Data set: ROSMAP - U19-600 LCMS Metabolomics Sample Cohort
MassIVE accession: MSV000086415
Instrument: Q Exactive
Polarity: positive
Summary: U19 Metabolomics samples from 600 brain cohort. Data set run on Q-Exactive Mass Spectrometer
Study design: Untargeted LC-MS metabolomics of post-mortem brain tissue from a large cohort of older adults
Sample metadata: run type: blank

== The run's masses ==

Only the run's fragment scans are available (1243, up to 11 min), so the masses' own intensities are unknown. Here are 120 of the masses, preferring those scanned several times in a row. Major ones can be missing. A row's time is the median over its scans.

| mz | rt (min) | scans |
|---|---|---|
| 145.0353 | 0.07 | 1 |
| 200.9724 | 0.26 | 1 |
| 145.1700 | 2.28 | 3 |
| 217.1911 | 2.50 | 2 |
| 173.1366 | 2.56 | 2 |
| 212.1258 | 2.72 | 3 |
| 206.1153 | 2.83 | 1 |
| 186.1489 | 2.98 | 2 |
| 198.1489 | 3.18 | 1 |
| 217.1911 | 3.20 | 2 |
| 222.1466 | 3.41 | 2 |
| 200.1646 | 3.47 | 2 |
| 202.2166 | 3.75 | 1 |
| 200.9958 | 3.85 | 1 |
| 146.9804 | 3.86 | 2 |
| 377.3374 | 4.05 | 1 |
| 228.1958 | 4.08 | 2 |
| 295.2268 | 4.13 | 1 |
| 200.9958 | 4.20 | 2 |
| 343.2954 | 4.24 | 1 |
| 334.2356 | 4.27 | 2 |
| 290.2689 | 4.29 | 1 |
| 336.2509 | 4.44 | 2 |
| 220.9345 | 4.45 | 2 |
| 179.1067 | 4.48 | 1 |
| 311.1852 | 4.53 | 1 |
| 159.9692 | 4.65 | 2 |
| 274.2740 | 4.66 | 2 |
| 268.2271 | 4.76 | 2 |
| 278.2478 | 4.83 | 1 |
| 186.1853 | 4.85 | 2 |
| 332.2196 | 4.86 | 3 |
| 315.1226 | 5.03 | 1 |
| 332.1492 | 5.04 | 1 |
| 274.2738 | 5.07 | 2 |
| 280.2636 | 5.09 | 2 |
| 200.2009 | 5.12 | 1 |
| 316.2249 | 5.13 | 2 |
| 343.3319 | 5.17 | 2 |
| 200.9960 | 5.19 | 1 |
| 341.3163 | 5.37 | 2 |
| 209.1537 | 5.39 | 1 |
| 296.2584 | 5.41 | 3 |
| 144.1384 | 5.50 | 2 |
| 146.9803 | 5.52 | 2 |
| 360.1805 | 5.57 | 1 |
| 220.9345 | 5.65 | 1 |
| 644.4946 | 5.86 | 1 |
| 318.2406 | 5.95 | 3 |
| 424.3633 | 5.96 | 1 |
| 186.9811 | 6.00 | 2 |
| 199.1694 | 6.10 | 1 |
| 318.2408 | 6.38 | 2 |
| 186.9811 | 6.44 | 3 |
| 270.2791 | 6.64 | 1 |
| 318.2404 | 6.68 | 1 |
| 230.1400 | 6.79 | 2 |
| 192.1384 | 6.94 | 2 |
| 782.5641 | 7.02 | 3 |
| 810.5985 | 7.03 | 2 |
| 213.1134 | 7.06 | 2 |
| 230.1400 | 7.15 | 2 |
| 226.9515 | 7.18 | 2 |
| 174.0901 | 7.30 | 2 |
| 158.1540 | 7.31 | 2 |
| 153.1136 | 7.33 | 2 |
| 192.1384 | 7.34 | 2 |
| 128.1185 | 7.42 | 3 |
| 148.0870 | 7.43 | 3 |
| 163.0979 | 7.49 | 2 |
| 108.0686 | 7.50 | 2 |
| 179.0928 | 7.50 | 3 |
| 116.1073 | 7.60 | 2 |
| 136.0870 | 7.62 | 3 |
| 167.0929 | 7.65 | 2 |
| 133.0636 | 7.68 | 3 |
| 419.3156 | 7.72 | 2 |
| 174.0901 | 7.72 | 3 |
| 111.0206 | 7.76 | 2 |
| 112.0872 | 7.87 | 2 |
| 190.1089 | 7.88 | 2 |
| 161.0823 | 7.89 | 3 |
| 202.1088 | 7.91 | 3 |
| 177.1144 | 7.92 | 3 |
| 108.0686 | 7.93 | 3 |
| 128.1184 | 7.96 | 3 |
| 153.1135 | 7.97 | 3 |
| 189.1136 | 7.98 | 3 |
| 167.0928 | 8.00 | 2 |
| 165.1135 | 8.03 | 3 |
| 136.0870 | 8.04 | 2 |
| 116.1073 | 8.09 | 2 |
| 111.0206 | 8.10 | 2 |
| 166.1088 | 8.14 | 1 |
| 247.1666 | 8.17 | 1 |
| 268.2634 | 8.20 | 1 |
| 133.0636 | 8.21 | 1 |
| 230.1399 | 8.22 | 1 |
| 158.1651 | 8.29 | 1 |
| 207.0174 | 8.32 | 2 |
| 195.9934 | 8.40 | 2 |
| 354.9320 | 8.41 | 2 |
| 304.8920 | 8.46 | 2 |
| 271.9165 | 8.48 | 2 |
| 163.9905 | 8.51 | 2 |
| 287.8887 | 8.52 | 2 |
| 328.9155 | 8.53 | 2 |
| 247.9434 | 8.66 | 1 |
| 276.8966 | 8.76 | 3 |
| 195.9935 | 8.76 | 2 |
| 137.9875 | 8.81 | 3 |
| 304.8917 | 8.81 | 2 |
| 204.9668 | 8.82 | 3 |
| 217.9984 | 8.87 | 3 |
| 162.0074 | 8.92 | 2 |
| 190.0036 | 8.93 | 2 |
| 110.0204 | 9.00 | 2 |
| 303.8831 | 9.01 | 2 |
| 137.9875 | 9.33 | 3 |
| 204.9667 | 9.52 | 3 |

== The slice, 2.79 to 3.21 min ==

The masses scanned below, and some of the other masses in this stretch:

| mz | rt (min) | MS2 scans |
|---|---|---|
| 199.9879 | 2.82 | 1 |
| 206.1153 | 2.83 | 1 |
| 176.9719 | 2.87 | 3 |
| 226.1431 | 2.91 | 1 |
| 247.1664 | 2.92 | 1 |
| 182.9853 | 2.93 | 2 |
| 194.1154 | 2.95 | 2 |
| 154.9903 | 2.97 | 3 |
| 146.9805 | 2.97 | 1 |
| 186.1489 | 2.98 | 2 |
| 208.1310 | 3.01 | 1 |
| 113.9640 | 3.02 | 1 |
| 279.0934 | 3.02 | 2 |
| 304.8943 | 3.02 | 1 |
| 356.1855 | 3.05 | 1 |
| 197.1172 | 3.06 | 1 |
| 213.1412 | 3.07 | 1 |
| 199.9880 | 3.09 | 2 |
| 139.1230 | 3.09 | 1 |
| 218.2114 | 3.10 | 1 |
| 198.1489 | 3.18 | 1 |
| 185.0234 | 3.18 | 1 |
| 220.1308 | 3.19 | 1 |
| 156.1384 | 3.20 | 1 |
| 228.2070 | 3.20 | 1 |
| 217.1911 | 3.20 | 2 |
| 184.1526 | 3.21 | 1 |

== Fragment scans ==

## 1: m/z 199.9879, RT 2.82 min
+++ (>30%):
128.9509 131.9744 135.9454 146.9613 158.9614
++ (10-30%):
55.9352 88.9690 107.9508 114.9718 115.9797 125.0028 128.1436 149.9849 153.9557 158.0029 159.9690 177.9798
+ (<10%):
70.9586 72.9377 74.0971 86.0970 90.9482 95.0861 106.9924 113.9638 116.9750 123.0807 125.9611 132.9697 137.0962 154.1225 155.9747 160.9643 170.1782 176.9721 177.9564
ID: Reads as inorganic or metal-containing ion. Estimated probability 0.80.

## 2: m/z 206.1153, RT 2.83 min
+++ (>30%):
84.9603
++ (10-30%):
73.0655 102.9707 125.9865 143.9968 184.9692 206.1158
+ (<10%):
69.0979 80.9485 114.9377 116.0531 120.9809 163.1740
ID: Composition C10H17NNaO2+; not identified further. This ion alone may not settle the call. Much of the strong signal is not assigned to this ion.

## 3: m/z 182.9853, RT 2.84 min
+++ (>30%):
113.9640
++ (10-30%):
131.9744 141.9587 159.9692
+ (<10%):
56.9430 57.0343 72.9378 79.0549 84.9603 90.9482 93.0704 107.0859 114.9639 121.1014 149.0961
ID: Reads as inorganic or metal-containing ion. Estimated probability 0.80.

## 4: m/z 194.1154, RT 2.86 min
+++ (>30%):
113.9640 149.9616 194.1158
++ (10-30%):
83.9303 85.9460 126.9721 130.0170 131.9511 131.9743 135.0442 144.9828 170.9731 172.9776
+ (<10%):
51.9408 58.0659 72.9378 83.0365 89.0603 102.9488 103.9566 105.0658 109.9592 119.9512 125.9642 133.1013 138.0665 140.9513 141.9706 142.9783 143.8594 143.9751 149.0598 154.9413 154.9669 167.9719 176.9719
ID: Reads as inorganic or metal-containing ion. A better scan would help confirm this. Estimated probability 0.78.

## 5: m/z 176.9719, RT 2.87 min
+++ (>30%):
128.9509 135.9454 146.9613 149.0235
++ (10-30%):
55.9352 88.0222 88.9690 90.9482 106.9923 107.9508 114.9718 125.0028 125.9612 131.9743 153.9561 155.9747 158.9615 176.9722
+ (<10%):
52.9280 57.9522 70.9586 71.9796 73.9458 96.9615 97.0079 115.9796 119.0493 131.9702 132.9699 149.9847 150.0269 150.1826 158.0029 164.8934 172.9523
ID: Reads as inorganic or metal-containing ion. Estimated probability 0.80.

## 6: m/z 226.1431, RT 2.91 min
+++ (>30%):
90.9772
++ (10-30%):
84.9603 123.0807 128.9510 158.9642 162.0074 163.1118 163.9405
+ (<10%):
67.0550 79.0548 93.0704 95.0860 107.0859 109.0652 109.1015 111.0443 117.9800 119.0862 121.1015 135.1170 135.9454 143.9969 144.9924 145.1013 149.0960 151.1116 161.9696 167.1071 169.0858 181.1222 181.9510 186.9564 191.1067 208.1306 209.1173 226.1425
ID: Ion formula probably C12H20NO3+. This spectrum alone may not be enough to confirm it. Much of the strong signal is not assigned to this ion.

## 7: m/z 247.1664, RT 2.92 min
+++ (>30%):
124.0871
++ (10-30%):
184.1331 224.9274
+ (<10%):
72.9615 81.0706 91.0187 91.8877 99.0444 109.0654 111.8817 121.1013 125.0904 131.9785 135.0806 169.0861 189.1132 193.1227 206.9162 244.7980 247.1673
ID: Ion formula probably C12H19N6+. A better scan would help confirm this. Estimated probability 0.90.
Peak formulas, by exact mass:
  81.0706 C6H9+ (C6H10N6 lost)
  124.0871 C6H10N3+ (C6H9N3 lost)
  189.1132 C10H13N4+ (C2H6N2 lost)
  247.1673 C12H19N6+ precursor

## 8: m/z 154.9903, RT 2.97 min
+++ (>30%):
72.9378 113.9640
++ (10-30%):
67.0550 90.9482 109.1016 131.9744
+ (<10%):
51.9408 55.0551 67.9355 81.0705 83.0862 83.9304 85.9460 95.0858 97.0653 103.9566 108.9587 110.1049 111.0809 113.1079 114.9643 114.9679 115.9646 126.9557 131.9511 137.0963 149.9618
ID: Reads as iron adduct ion (FeC4H7N2O+). Estimated probability 0.94.

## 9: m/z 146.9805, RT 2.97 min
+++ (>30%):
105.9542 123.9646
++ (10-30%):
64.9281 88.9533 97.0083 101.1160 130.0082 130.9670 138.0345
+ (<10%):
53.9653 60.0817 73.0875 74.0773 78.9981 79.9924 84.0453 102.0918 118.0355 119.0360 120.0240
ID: Reads as inorganic or metal-containing ion. Estimated probability 0.80.

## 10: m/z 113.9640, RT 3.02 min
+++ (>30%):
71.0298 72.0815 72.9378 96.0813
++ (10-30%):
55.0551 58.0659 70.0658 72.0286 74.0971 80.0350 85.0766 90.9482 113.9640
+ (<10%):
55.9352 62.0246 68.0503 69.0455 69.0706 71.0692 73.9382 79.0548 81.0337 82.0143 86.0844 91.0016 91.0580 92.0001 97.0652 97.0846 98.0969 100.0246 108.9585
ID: Reads as iron adduct ion (FeC2H4NO+). A better scan would help confirm this. Estimated probability 0.95.

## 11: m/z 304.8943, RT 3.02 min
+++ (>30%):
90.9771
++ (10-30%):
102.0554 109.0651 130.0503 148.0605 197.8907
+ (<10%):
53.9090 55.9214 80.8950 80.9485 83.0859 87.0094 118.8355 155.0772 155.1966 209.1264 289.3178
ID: Reads as inorganic or metal-containing ion. A better scan would help confirm this. Estimated probability 0.75.

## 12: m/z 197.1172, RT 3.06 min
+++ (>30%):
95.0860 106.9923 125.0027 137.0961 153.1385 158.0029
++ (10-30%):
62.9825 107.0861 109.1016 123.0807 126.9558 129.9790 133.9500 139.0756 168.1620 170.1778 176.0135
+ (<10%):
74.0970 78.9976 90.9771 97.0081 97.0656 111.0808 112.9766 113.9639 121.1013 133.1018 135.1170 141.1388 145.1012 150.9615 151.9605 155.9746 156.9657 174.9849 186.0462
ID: Ion formula probably C11H17O3+. A better scan would help confirm this. Much of the strong signal is not assigned to this ion.

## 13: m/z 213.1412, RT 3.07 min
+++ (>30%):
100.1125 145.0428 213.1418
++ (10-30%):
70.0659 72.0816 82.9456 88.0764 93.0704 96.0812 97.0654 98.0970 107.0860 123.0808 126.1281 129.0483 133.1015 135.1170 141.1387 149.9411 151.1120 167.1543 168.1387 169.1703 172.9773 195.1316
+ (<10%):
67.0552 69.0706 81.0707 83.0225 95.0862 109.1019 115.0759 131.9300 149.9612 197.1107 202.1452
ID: Neutral losses: H2O to 195.1316. By mass alone: 167.1543 C10H19N2+, 141.1387 C8H17N2+, 135.1170 C10H15+, 126.1281 C8H16N+, 109.1019 C8H13+, 107.0860 C8H11+, 100.1125 C6H14N+, 98.0970 C6H12N+, 96.0812 C6H10N+, 95.0862 C7H11+, 93.0704 C7H9+, 81.0707 C6H9+, 72.0816 C4H10N+, 70.0659 C4H8N+, 69.0706 C5H9+.

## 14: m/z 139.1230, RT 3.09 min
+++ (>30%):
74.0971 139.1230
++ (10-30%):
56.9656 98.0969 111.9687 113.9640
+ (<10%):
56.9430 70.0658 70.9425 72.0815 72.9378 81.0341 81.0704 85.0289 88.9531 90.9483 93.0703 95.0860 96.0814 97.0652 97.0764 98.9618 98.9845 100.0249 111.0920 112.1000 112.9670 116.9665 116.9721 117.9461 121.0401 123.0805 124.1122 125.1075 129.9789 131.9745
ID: Ion formula probably C8H15N2+. This spectrum alone may not be enough to confirm it.

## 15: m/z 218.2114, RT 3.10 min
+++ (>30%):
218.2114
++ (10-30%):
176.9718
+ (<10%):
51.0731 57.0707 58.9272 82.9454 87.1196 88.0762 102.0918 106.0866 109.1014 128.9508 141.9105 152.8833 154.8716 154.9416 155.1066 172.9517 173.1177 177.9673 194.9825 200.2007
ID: Composition C12H28NO2+; not identified further.

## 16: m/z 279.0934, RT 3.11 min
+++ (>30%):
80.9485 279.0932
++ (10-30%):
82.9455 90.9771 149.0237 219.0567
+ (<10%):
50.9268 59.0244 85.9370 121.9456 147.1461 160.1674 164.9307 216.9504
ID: Composition C18H16OP+; not identified further. A better scan would help confirm this. Much of the strong signal is not assigned to this ion.

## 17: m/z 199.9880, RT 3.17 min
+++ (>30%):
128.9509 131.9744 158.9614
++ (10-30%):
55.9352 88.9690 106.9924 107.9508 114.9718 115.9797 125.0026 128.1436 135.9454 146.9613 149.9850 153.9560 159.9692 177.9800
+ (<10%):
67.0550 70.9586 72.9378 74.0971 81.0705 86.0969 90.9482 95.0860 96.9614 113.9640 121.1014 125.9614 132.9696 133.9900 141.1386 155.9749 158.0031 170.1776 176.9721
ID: Reads as inorganic or metal-containing ion. Estimated probability 0.80.

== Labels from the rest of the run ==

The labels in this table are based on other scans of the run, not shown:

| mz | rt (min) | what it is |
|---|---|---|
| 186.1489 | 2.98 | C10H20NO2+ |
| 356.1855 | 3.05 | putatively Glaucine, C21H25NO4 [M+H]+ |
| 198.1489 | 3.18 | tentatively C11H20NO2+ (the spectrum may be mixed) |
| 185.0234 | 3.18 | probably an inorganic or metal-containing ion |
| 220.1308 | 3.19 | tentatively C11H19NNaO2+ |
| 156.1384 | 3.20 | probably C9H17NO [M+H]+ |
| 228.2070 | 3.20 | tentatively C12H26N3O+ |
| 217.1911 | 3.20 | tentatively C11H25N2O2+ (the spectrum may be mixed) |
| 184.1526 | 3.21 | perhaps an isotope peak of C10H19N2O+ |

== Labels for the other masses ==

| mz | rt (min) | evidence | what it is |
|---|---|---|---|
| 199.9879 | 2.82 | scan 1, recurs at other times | probably an inorganic or metal-containing ion (perhaps background, or a peak's tail) |
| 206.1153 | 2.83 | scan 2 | probably C10H17NNaO2+ (the spectrum may be mixed) |
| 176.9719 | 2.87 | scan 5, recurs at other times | probably an inorganic or metal-containing ion (perhaps background, or a peak's tail) |
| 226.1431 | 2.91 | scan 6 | tentatively C12H20NO3+ (the spectrum may be mixed) |
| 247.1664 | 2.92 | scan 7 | tentatively C12H19N6+ |
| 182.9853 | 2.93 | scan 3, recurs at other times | probably an inorganic or metal-containing ion (perhaps background, or a peak's tail) |
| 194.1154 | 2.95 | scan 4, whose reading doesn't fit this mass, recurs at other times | unknown (perhaps background, or a peak's tail) |
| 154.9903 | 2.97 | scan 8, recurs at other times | probably an iron adduct ion (perhaps background, or a peak's tail) |
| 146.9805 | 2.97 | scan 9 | probably an inorganic or metal-containing ion |
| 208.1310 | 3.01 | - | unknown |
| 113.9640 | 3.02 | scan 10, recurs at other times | probably an iron adduct ion (perhaps background, or a peak's tail) |
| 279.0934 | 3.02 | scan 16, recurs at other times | probably C18H16OP+ (the spectrum may be mixed) (perhaps background, or a peak's tail) |
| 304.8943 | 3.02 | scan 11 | probably an inorganic or metal-containing ion |
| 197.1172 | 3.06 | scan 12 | tentatively C11H17O3+ (the spectrum may be mixed) |
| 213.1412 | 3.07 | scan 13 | unknown |
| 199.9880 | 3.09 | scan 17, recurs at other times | probably an inorganic or metal-containing ion (perhaps background, or a peak's tail) |
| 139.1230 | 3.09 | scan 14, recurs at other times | tentatively C8H15N2+ (perhaps background, or a peak's tail) |
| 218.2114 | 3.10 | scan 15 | probably C12H28NO2+ |